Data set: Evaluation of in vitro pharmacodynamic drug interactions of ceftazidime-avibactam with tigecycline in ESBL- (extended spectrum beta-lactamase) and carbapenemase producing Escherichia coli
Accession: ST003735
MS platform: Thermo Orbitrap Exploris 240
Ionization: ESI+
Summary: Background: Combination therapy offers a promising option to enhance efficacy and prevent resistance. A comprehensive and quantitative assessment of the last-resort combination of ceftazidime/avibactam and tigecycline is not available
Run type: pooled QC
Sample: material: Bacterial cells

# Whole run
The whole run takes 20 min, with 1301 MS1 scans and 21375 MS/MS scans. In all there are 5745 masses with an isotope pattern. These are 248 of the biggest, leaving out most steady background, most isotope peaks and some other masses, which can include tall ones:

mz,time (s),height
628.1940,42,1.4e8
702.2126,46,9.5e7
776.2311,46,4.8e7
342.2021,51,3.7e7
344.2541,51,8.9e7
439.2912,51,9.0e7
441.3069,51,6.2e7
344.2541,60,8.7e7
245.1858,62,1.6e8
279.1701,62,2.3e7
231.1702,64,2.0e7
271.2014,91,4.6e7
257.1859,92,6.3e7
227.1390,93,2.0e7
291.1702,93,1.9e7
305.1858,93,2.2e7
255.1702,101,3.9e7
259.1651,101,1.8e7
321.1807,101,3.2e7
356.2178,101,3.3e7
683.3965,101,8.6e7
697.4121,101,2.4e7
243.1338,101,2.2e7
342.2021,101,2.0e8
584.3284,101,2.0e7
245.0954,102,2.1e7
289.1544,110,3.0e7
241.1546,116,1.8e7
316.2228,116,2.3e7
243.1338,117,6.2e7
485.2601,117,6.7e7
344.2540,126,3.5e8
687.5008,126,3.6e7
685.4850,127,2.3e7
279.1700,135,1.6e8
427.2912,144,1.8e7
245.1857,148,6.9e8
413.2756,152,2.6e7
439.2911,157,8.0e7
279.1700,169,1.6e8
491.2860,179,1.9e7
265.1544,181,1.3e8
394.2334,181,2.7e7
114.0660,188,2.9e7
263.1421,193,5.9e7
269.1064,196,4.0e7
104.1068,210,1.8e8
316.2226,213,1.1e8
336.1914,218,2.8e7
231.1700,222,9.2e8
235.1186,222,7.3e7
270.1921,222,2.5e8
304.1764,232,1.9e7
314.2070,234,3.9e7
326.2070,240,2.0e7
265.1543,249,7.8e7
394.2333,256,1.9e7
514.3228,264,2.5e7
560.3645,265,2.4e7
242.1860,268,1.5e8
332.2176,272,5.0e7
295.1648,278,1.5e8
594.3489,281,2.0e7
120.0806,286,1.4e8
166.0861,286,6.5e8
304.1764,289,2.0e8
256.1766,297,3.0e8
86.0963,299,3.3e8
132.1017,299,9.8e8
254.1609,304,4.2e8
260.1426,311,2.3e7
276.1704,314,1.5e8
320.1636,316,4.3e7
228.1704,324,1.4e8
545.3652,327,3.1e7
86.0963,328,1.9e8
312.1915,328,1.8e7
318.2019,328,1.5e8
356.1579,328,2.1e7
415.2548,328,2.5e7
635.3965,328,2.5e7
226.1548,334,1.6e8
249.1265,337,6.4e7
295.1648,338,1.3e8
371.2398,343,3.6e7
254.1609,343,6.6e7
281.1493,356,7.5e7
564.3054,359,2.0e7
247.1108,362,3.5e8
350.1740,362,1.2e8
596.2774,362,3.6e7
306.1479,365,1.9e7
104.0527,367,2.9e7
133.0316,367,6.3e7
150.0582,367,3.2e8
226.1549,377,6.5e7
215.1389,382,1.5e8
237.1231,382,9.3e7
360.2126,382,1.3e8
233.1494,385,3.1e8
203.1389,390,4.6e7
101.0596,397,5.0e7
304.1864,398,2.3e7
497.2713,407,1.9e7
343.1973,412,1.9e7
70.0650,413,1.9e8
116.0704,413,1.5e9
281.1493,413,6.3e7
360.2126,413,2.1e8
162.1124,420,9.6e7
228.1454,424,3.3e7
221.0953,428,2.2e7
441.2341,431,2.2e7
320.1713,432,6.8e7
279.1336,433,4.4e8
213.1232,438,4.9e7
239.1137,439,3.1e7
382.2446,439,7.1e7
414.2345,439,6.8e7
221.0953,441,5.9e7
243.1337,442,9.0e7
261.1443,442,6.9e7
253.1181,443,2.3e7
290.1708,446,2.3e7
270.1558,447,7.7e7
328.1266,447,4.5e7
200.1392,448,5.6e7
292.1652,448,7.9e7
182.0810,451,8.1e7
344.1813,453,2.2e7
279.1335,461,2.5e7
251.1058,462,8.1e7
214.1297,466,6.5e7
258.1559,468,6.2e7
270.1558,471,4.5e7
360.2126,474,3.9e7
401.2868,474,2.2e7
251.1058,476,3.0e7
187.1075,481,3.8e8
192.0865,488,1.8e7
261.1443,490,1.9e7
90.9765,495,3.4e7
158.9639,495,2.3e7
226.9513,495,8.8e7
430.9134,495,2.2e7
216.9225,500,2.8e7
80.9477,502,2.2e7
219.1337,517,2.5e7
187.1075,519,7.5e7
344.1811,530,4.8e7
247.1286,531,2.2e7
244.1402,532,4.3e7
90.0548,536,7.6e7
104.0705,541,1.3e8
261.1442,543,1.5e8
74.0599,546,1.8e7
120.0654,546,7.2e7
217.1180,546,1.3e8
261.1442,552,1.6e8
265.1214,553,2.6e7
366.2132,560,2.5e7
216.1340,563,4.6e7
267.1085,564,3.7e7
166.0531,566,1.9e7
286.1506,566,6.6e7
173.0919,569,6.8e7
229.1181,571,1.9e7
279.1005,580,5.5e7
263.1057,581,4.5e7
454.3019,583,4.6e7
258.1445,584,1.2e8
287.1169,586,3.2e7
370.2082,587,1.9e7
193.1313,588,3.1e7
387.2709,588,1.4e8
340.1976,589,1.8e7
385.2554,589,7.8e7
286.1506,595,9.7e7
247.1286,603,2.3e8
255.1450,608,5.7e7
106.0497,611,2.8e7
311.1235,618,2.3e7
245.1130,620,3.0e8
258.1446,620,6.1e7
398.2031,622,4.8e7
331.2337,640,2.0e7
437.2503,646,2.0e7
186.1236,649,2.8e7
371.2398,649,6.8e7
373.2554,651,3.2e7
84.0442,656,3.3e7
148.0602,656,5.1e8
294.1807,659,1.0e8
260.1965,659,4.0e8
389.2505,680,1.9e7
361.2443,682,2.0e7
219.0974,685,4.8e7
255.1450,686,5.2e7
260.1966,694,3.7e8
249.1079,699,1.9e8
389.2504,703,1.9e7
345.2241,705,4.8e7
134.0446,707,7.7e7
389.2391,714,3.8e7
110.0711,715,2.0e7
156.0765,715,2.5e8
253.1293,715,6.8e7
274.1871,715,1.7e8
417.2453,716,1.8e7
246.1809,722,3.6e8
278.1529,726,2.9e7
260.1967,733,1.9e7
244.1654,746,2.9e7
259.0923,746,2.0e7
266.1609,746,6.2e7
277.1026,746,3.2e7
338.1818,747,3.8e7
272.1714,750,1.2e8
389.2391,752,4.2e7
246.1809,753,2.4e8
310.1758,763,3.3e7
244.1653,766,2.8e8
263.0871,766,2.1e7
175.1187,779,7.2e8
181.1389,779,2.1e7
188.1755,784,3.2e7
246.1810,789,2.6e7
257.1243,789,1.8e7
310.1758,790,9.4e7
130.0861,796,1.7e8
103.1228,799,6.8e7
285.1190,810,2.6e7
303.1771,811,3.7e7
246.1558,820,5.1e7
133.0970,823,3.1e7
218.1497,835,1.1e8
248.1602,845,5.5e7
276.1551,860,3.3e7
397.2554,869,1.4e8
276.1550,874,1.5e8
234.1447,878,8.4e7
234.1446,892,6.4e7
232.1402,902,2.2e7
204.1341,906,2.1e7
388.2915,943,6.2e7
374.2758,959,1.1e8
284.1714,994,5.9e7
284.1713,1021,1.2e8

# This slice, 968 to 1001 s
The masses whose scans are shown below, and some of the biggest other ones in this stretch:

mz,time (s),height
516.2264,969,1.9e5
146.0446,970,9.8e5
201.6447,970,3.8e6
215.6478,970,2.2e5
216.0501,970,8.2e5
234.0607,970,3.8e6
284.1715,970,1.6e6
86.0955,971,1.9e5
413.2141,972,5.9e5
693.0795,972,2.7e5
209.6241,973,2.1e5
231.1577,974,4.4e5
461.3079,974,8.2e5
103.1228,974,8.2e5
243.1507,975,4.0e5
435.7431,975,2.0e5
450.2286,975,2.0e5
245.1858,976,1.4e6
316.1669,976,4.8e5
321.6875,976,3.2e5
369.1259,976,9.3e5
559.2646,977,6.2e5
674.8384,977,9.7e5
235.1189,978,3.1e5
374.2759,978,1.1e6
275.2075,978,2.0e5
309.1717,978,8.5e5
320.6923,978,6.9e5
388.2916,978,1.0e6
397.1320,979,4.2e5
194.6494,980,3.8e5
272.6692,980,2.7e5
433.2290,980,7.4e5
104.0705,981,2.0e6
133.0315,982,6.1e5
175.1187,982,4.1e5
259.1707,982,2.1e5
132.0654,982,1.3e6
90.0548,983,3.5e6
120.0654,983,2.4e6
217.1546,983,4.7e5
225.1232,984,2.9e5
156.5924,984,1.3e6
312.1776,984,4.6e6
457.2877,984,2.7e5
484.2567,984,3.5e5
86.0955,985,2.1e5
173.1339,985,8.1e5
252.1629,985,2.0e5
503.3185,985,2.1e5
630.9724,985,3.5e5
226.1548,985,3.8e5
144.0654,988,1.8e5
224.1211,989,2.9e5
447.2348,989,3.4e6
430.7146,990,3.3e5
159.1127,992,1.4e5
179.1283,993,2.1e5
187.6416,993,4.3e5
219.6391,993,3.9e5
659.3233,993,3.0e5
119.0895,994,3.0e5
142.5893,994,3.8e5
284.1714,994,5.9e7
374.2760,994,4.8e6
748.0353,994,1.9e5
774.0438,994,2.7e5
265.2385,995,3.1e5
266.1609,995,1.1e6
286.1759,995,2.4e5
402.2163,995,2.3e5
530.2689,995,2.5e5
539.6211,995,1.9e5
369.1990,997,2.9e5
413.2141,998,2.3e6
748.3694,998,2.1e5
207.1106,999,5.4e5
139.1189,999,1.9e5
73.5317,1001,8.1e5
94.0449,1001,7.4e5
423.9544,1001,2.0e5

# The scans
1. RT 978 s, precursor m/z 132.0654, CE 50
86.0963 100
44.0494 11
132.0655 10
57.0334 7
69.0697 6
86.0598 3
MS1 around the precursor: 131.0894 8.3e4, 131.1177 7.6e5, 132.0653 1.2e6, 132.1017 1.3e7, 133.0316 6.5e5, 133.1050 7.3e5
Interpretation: Composition C5H10NO3+; not identified further. Much of the strong signal is not assigned to this ion. The spectrum may be mixed.

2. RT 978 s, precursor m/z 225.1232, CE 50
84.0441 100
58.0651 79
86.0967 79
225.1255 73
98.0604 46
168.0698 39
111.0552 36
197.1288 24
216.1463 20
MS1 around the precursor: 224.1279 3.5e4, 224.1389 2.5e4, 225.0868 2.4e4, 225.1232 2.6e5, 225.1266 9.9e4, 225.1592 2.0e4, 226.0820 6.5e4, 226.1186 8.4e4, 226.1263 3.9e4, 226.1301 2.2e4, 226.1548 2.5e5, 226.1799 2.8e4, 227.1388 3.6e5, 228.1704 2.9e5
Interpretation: Mass differences fit CO to 197.1288. Fragments with one fitting formula: 111.0552 C5H7N2O+, 98.0604 C5H8NO+, 86.0967 C5H12N+, 84.0441 C4H6NO+, 58.0651 C3H8N+. Commonly read as 86.0967 (leucine or isoleucine immonium), 84.0441 (glutamate or glutamine fragment), though other structures fit.

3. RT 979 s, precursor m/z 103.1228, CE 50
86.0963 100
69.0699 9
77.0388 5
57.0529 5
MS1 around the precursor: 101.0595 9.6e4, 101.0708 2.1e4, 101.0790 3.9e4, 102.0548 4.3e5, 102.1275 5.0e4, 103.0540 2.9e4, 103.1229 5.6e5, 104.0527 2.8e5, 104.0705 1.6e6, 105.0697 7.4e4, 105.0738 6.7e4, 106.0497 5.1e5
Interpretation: Likely Cadaverine, NCCCCCN (C5H14N2, [M+H]+). Confidence 0.86. Likely class: Organonitrogen compounds.
Possible structures for C5H14N2 [M+H]+ (probability): Cadaverine, NCCCCCN: 86% | something else: 14%
Peak assignments: 86.0963 C5H12N+ (NH3 lost)

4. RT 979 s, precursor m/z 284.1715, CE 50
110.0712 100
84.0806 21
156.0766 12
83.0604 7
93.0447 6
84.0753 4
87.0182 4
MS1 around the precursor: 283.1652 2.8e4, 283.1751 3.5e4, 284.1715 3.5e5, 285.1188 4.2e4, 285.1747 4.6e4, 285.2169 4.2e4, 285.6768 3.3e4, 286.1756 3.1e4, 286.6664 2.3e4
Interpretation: Tentatively Histidinyl-Lysine, NCCCCC(NC(=O)C(N)Cc1c[nH]cn1)C(=O)O or a related isomer (C12H21N5O3, [M+H]+). Confidence 0.51.
Possible structures for C12H21N5O3 [M+H]+ (probability): Histidinyl-Lysine, NCCCCC(NC(=O)C(N)Cc1c[nH]cn1)C(=O)O: 33% | lysylhistidine, NCCCCC(N)C(=O)NC(Cc1cnc[nH]1)C(=O)O: 14% | something else: 53%
Peak assignments: 156.0766 C6H10N3O2+ (C6H12N2O lost) | 110.0712 C5H8N3+ (C7H14N2O3 lost) | 93.0447 C5H5N2+ (C7H17N3O3 lost) | 87.0182 C2H3N2O2+ (C10H19N3O lost) | 84.0806 C5H10N+ | 83.0604 C4H7N2+

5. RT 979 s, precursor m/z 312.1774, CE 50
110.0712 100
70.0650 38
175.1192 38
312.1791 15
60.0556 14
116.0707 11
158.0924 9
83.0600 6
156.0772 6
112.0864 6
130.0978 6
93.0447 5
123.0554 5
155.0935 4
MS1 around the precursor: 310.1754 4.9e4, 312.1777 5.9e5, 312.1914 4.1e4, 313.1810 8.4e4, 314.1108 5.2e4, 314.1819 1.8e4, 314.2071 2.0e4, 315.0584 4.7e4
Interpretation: Tentatively arginylhistidine, N=C(N)NCCCC(N)C(=O)NC(Cc1cnc[nH]1)C(=O)O or a related isomer (C12H21N7O3, [M+H]+). Confidence 0.51.
Possible structures for C12H21N7O3 [M+H]+ (probability): arginylhistidine, N=C(N)NCCCC(N)C(=O)NC(Cc1cnc[nH]1)C(=O)O: 32% | histidylarginine, NC(N)=NCCCC(NC(=O)C(N)Cc1cnc[nH]1)C(=O)O: 5% | something else: 63%
Peak assignments: 312.1791 precursor | 175.1192 C6H15N4O2+ (C6H7N3O lost) | 158.0924 C6H12N3O2+ (C6H10N4O lost) | 156.0772 C6H10N3O2+ (C6H12N4O lost) | 155.0935 C6H11N4O+ (C6H11N3O2 lost) | 130.0978 C5H12N3O+ (C7H10N4O2 lost) | 123.0554 C6H7N2O+ (C6H15N5O2 lost) | 116.0707 C5H10NO2+ (C7H12N6O lost) | 112.0864 C5H10N3+ | 110.0712 C5H8N3+ | 93.0447 C5H5N2+ | 83.0600 C4H7N2+ | 70.0650 C4H8N+

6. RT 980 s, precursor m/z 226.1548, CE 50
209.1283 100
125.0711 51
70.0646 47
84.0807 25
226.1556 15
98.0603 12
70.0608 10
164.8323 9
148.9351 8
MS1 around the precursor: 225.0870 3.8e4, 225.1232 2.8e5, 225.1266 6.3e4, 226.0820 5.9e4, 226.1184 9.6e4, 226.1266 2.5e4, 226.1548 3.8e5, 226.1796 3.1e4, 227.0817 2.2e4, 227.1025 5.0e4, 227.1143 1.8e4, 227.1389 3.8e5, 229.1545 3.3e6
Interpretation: Likely formula C11H19N3O2 ([M+H]+, ion C11H20N3O2+). Confidence 0.77.
Possible structures for C11H19N3O2 [M+H]+ (probability): NCCCCC1NC(=O)C2CCCN2C1=O: 11% | something else: 89%
Peak assignments: 226.1556 precursor | 209.1283 C11H17N2O2+ (NH3 lost) | 125.0711 C6H9N2O+ (C5H11NO lost) | 98.0603 C5H8NO+ (C6H12N2O lost) | 84.0807 C5H10N+ (C6H10N2O2 lost) | 70.0646 C4H8N+ (C7H12N2O2 lost)

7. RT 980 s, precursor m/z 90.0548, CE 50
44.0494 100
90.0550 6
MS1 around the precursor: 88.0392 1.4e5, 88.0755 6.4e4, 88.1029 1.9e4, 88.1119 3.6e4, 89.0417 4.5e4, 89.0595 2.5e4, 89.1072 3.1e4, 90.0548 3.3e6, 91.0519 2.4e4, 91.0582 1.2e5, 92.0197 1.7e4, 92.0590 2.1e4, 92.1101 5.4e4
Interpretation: Tentatively Alanine, CC(N)C(=O)O (C3H7NO2, [M+H]+). Confidence 0.51.
Possible structures for C3H7NO2 [M+H]+ (probability): Alanine, CC(N)C(=O)O: 51% | Sarcosine, CNCC(=O)O: 13% | something else: 36%
Peak assignments: 90.0550 precursor | 44.0494 C2H6N+ (CH2O2 lost)

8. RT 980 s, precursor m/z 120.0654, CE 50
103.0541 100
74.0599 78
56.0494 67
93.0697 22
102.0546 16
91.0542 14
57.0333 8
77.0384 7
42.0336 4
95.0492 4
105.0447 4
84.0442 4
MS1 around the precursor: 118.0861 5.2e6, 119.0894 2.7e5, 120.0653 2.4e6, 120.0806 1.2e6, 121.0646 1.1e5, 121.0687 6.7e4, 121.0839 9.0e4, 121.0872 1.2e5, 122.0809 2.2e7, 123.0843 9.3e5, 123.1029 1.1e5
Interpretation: Composition C4H10NO3+; not identified further. Confidence 1.00.
Peak assignments: 102.0546 C4H8NO2+ (H2O lost) | 74.0599 C3H8NO+ (CH2O2 lost) | 57.0333 C3H5O+ (CH5NO2 lost) | 56.0494 C3H6N+ (CH2O2 + H2O lost) | 42.0336 C2H4N+ (C2H6O3 lost)

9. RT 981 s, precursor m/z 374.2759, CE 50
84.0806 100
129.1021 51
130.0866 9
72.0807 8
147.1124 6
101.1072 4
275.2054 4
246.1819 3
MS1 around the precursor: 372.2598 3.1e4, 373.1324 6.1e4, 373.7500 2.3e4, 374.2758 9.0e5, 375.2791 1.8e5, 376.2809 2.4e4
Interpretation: Tentatively lysylvalyllysine, CC(C)C(NC(=O)C(N)CCCCN)C(=O)NC(CCCCN)C(=O)O or a related isomer (C17H35N5O4, [M+H]+). Confidence 0.52.
Peak assignments: 147.1124 C6H15N2O2+ | 130.0866 C6H12NO2+ | 129.1021 C6H13N2O+ | 101.1072 C5H13N2+ | 84.0806 C5H10N+ | 72.0807 C4H10N+

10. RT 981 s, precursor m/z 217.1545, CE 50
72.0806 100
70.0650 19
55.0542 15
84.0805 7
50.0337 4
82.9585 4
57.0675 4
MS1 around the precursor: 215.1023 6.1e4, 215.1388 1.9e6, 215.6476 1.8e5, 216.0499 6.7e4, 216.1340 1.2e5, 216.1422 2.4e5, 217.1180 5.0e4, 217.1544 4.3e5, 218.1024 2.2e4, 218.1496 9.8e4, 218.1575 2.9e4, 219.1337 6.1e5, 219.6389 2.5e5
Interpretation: Likely formula C10H20N2O3 ([M+H]+, ion C10H21N2O3+). Confidence 0.87.
Possible structures for C10H20N2O3 [M+H]+ (probability): Valylvaline, CC(C)C(N)C(=O)NC(C(=O)O)C(C)C: 13% | something else: 87%
Peak assignments: 84.0805 C5H10N+ (C5H11NO3 lost) | 72.0806 C4H10N+ (C6H11NO3 lost) | 70.0650 C4H8N+ (C6H13NO3 lost) | 55.0542 C4H7+ (C6H14N2O3 lost)

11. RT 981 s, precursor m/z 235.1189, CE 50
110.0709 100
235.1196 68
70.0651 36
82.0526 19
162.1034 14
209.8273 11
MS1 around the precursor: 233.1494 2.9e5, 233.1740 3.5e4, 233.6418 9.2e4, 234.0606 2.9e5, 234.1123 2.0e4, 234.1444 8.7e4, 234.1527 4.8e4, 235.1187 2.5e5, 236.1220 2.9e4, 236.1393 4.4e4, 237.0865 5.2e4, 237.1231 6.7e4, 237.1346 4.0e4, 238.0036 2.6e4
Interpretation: Likely Cyclo(his-pro), O=C1C(Cc2cnc[nH]2)N=C(O)C2CCCN12 (C11H14N4O2, [M+H]+). Confidence 0.85. Likely class: Carboxylic acids and derivatives.
Possible structures for C11H14N4O2 [M+H]+ (probability): Cyclo(his-pro), O=C1C(Cc2cnc[nH]2)N=C(O)C2CCCN12: 85% | something else: 15%
Peak assignments: 235.1196 precursor | 110.0709 C5H8N3+ histidine immonium | 70.0651 C4H8N+ pyrrolinium (proline/pyrrolidine immonium)

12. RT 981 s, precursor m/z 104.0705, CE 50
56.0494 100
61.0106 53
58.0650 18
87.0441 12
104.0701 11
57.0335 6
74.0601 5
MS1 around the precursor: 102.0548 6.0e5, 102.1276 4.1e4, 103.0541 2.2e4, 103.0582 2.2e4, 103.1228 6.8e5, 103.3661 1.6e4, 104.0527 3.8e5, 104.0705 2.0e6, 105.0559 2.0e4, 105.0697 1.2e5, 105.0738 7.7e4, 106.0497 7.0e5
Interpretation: Likely formula C4H9NO2 ([M+H]+, ion C4H10NO2+). Confidence 0.86.
Possible structures for C4H9NO2 [M+H]+ (probability): (3-aminooxetan-3-yl)methanol, NC1(CO)COC1: 11% | something else: 89%
Peak assignments: 104.0701 precursor | 87.0441 C4H7O2+ (NH3 lost) | 74.0601 C3H8NO+ (CH2O lost) | 58.0650 C3H8N+ (CH2O2 lost) | 57.0335 C3H5O+ (CH5NO lost) | 56.0494 C3H6N+ (CH4O2 lost)

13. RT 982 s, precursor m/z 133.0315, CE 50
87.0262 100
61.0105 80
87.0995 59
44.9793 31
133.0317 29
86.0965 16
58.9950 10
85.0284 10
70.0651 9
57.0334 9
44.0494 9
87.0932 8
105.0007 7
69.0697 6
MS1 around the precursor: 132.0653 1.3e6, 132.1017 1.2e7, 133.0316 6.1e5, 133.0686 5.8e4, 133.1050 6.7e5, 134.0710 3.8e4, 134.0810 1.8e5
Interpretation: Mass differences fit CH2O2 to 87.0262. Fragments with one fitting formula: 85.0284 C4H5O2+, 69.0697 C5H9+, 57.0334 C3H5O+. The spectrum may be mixed.

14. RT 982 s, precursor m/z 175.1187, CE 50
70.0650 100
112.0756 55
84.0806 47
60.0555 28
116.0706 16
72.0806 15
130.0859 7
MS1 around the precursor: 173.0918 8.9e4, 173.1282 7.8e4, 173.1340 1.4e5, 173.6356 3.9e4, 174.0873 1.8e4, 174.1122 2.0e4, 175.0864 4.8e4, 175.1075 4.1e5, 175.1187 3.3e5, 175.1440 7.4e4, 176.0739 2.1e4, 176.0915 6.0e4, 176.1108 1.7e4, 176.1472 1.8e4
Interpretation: Likely Arginine, NC(N)=NCCCC(N)C(=O)O (C6H14N4O2, [M+H]+). Confidence 0.79. Likely class: Carboxylic acids and derivatives. The spectrum may be mixed.
Possible structures for C6H14N4O2 [M+H]+ (probability): Arginine, NC(N)=NCCCC(N)C(=O)O: 79% | something else: 21%
Peak assignments: 116.0706 C5H10NO2+ (piece *CCCC(N)C(=O)O) | 84.0806 C5H10N+ (CH5N3O2 lost) | 72.0806 C4H10N+ (C2H5N3O2 lost) | 70.0650 C4H8N+ (C2H7N3O2 lost)

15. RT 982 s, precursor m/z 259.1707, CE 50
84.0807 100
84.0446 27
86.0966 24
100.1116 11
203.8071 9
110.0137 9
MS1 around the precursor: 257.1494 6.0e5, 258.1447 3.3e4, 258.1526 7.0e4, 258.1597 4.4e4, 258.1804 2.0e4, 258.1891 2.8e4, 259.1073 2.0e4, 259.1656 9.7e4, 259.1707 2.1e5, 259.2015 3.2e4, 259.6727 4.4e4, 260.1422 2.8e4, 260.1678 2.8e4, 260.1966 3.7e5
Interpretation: Not annotated.

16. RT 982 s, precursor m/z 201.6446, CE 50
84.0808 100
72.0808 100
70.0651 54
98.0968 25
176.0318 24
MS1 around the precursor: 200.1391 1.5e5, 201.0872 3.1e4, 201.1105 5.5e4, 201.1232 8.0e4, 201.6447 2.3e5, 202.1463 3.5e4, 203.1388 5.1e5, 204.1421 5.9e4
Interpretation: Unassigned.

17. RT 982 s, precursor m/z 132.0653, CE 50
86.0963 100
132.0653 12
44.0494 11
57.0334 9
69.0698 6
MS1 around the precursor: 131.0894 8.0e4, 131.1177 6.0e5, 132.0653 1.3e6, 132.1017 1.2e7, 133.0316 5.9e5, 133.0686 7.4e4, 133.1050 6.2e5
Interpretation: Composition C5H10NO3+; not identified further. Much of the strong signal is not assigned to this ion. The spectrum may be mixed.

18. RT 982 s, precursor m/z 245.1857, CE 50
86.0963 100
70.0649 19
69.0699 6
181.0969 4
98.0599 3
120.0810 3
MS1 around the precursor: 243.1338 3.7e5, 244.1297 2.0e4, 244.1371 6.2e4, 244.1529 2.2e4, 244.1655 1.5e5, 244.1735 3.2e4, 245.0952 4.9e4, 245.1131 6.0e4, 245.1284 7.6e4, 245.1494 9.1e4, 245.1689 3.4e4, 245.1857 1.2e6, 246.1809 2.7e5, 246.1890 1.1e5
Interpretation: Tentatively H-Leu-Ile-OH, CCC(C)C(NC(=O)C(N)CC(C)C)C(=O)O or a related isomer (C12H24N2O3, [M+H]+). Confidence 0.57.
Peak assignments: 86.0963 C5H12N+ (C7H13NO3 lost) | 70.0649 C4H8N+ (C8H17NO3 lost) | 69.0699 C5H9+ (C7H16N2O3 lost)

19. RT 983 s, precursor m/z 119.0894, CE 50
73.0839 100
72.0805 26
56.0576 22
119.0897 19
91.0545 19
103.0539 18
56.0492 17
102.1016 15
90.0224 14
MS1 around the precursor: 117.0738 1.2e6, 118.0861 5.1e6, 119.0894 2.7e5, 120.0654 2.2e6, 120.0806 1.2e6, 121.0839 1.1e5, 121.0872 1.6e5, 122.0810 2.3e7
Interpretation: Mass differences fit CH2O2 to 73.0839.

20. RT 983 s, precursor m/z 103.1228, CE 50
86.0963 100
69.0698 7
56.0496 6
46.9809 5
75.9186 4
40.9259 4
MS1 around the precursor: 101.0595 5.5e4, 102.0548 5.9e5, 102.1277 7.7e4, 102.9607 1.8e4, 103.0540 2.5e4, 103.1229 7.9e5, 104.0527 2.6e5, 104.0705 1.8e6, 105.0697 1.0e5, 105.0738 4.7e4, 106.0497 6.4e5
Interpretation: Likely Cadaverine, NCCCCCN (C5H14N2, [M+H]+). Confidence 0.85.
Possible structures for C5H14N2 [M+H]+ (probability): Cadaverine, NCCCCCN: 85% | something else: 15%
Peak assignments: 86.0963 C5H12N+ (NH3 lost) | 56.0496 C3H6N+

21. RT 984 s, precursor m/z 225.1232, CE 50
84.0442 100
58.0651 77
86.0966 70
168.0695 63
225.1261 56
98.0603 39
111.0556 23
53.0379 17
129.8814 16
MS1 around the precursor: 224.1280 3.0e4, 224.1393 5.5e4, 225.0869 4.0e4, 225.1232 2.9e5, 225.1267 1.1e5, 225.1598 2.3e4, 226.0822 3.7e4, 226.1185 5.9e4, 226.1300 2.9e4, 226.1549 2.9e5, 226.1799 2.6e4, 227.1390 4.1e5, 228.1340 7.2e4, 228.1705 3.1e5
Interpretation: Fragments with one fitting formula: 111.0556 C5H7N2O+, 98.0603 C5H8NO+, 86.0966 C5H12N+, 84.0442 C4H6NO+, 58.0651 C3H8N+. Commonly read as 86.0966 (leucine or isoleucine immonium), 84.0442 (glutamate or glutamine fragment), though other structures fit.

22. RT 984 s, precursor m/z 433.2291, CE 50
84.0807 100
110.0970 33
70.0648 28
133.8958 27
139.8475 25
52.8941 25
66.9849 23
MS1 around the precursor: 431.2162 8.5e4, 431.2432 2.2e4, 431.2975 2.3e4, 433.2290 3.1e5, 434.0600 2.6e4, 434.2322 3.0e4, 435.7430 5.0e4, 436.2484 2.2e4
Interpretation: Fragments with one fitting formula: 84.0807 C5H10N+, 70.0648 C4H8N+. Commonly read as 84.0807 (lysine or pipecolate immonium), 70.0648 (proline immonium), though other structures fit.

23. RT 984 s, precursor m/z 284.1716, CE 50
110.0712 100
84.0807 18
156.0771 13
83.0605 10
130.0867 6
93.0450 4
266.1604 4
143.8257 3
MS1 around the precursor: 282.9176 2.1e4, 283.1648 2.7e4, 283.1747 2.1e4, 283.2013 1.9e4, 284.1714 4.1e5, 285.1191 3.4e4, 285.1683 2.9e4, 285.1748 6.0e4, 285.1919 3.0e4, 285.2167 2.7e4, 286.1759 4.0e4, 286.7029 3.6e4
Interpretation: Tentatively Histidinyl-Lysine, NCCCCC(NC(=O)C(N)Cc1c[nH]cn1)C(=O)O or a related isomer (C12H21N5O3, [M+H]+). Confidence 0.51. Likely class: Carboxylic acids and derivatives.
Possible structures for C12H21N5O3 [M+H]+ (probability): Histidinyl-Lysine, NCCCCC(NC(=O)C(N)Cc1c[nH]cn1)C(=O)O: 33% | lysylhistidine, NCCCCC(N)C(=O)NC(Cc1cnc[nH]1)C(=O)O: 14% | something else: 53%
Peak assignments: 156.0771 C6H10N3O2+ (C6H12N2O lost) | 130.0867 C6H12NO2+ (C6H10N4O lost) | 110.0712 C5H8N3+ (C7H14N2O3 lost) | 93.0450 C5H5N2+ (C7H17N3O3 lost) | 84.0807 C5H10N+ | 83.0605 C4H7N2+

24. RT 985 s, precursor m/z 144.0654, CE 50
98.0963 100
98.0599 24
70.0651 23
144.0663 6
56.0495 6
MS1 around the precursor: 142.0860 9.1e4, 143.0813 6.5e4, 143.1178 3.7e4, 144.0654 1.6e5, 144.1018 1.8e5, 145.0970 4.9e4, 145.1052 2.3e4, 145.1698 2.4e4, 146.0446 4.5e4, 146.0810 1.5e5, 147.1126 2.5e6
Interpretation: Likely formula C6H9NO3 ([M+H]+, ion C6H10NO3+). Much of the strong signal is not assigned to this ion. The spectrum may be mixed.

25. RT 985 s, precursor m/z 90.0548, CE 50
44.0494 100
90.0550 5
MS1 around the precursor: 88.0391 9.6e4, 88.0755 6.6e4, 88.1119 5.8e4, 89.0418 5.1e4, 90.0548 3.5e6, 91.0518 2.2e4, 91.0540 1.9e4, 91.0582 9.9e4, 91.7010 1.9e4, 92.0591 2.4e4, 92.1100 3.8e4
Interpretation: Tentatively Alanine, CC(N)C(=O)O (C3H7NO2, [M+H]+). Confidence 0.51. Likely class: Carboxylic acids and derivatives.
Possible structures for C3H7NO2 [M+H]+ (probability): Alanine, CC(N)C(=O)O: 51% | Sarcosine, CNCC(=O)O: 13% | something else: 36%
Peak assignments: 90.0550 precursor | 44.0494 C2H6N+ (CH2O2 lost)

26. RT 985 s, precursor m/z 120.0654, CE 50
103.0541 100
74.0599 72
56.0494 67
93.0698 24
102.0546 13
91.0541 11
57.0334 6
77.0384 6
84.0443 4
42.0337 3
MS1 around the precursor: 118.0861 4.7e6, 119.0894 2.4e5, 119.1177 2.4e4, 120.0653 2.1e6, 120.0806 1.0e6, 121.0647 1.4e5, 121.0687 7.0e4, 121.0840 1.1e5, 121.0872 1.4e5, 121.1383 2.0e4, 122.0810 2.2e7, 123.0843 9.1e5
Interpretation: Composition C4H10NO3+; not identified further. Confidence 1.00. Likely class: Carboxylic acids and derivatives.
Peak assignments: 102.0546 C4H8NO2+ (H2O lost) | 84.0443 C4H6NO+ (2 H2O lost) | 74.0599 C3H8NO+ (CH2O2 lost) | 57.0334 C3H5O+ (CH5NO2 lost) | 56.0494 C3H6N+ (CH2O2 + H2O lost)

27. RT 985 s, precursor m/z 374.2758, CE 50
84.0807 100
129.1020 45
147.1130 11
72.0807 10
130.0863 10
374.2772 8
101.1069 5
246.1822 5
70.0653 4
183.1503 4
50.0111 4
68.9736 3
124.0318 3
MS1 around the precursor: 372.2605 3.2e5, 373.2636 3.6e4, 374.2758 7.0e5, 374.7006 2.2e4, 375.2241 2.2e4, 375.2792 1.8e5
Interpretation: Tentatively lysylvalyllysine, CC(C)C(NC(=O)C(N)CCCCN)C(=O)NC(CCCCN)C(=O)O or a related isomer (C17H35N5O4, [M+H]+). Confidence 0.52. Likely class: Polypeptides.
Peak assignments: 374.2772 precursor | 147.1130 C6H15N2O2+ | 130.0863 C6H12NO2+ | 129.1020 C6H13N2O+ | 101.1069 C5H13N2+ | 84.0807 C5H10N+ | 72.0807 C4H10N+ | 70.0653 C4H8N+

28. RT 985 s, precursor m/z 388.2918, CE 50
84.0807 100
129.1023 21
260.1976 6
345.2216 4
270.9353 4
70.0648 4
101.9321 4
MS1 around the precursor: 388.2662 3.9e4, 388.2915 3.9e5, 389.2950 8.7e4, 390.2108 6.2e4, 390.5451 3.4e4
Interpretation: Likely formula C18H37N5O4 ([M+H]+, ion C18H38N5O4+). Confidence 0.87.
Peak assignments: 260.1976 C12H26N3O3+ (C6H12N2O lost) | 129.1023 C6H13N2O+ | 84.0807 C5H10N+

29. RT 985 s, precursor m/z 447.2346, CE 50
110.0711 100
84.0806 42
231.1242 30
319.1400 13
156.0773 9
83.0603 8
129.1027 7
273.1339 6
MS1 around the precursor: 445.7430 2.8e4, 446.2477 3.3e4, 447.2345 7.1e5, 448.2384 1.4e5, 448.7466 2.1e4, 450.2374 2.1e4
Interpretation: [M+H]+ of C21H30N6O5; probably NCCCCC(N)C(=O)NC(Cc1cnc[nH]1)C(=O)NC(Cc1ccc(O)cc1)C(=O)O or a near isomer. Confidence 0.73.
Peak assignments: 319.1400 C15H19N4O4+ (C6H12N2O lost) | 273.1339 C14H17N4O2+ (C7H14N2O3 lost) | 231.1242 C12H15N4O+ | 156.0773 C6H10N3O2+ | 129.1027 C6H13N2O+ | 110.0711 C5H8N3+ | 84.0806 C5H10N+ | 83.0603 C4H7N2+

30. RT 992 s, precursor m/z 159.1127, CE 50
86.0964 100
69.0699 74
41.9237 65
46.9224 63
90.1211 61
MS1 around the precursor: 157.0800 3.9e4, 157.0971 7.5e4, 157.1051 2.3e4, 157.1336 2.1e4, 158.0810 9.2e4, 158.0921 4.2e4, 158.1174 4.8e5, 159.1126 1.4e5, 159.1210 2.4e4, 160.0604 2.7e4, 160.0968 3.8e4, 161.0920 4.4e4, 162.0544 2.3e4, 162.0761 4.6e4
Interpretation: Composition C7H15N2O2+; not identified further. Much of the strong signal is not assigned to this ion.

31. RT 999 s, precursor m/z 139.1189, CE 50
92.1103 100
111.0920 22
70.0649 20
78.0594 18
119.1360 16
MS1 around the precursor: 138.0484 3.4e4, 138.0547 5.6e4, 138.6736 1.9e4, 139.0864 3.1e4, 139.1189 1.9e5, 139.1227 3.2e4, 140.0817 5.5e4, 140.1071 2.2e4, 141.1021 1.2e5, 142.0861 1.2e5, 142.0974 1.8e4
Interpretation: Unassigned.

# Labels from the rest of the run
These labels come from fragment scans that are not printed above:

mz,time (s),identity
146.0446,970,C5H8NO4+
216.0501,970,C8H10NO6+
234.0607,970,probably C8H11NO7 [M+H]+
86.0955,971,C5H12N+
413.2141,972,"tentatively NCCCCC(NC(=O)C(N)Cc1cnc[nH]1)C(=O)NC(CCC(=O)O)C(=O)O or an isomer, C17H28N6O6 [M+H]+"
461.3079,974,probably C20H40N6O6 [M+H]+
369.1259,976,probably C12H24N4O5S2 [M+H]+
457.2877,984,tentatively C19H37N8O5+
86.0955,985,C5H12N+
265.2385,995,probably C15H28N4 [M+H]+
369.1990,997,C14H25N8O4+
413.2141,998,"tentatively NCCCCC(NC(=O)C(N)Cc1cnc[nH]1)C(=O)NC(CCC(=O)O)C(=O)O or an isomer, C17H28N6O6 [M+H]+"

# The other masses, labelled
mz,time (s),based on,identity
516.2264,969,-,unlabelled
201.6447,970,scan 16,unlabelled
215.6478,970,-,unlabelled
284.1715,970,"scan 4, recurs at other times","tentatively Histidinyl-Lysine or an isomer, C12H21N5O3 [M+H]+ (perhaps background, or a peak's tail)"
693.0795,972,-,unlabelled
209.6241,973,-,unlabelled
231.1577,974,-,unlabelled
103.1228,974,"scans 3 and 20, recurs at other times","likely Cadaverine, C5H14N2 [M+H]+ (perhaps background, or a peak's tail)"
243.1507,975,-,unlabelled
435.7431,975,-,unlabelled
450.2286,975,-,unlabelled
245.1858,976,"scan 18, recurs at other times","tentatively H-Leu-Ile-OH or an isomer, C12H24N2O3 [M+H]+ (perhaps background, or a peak's tail)"
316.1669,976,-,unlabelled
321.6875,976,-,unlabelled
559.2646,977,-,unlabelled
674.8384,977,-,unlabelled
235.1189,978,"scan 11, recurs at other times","likely Cyclo(his-pro), C11H14N4O2 [M+H]+ (perhaps background, or a peak's tail)"
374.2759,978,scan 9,"tentatively lysylvalyllysine or an isomer, C17H35N5O4 [M+H]+"
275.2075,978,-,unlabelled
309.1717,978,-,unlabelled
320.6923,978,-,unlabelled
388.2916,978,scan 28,probably C18H37N5O4 [M+H]+
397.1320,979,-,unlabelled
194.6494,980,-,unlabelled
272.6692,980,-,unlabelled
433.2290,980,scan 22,unlabelled
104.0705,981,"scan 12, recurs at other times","probably C4H9NO2 [M+H]+ (perhaps background, or a peak's tail)"
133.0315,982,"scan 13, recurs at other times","unlabelled (perhaps background, or a peak's tail)"
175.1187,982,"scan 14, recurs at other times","likely Arginine, C6H14N4O2 [M+H]+ (the spectrum may be mixed) (perhaps background, or a peak's tail)"
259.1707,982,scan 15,unlabelled
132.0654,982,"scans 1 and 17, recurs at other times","probably C5H10NO3+ (the spectrum may be mixed) (perhaps background, or a peak's tail)"
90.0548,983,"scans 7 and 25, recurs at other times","tentatively Alanine, C3H7NO2 [M+H]+ (perhaps background, or a peak's tail)"
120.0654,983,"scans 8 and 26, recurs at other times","C4H10NO3+ (perhaps background, or a peak's tail)"
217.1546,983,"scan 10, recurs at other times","probably C10H20N2O3 [M+H]+ (perhaps background, or a peak's tail)"
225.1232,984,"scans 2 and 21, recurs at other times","unlabelled (perhaps background, or a peak's tail)"
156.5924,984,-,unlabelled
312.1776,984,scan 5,"tentatively arginylhistidine or an isomer, C12H21N7O3 [M+H]+"
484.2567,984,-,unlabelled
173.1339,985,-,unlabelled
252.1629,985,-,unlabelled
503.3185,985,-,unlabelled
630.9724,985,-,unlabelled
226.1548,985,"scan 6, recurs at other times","probably C11H19N3O2 [M+H]+ (perhaps background, or a peak's tail)"
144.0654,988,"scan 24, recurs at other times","probably C6H9NO3 [M+H]+ (the spectrum may be mixed) (perhaps background, or a peak's tail)"
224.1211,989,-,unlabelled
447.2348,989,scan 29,"likely NCCCCC(N)C(=O)NC(Cc1cnc[nH]1)C(=O)NC(Cc1ccc(O)cc1)C(=O)O or an isomer, C21H30N6O5 [M+H]+"
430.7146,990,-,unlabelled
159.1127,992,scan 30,probably C7H15N2O2+ (the spectrum may be mixed)
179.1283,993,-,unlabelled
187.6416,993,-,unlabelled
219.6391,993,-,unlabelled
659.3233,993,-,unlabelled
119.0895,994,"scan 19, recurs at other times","unlabelled (perhaps background, or a peak's tail)"
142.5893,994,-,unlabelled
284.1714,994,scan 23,"tentatively Histidinyl-Lysine or an isomer, C12H21N5O3 [M+H]+"
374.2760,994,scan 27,"tentatively lysylvalyllysine or an isomer, C17H35N5O4 [M+H]+"
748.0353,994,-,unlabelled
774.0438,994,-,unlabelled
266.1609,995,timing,probably [M+H-H2O]+ of the molecule that gives 284.1714 (tentatively Histidinyl-Lysine or an isomer)
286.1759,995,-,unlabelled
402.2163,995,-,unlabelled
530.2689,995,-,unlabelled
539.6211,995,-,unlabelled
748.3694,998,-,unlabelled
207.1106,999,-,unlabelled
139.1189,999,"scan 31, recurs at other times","unlabelled (perhaps background, or a peak's tail)"
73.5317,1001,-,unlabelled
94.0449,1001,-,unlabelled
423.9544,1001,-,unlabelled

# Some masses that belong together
- At 994 s, 2 masses probably come from one molecule, tentatively Histidinyl-Lysine or an isomer (C12H21N5O3): 284.1714 [M+H]+ and 266.1609 [M+H-H2O]+.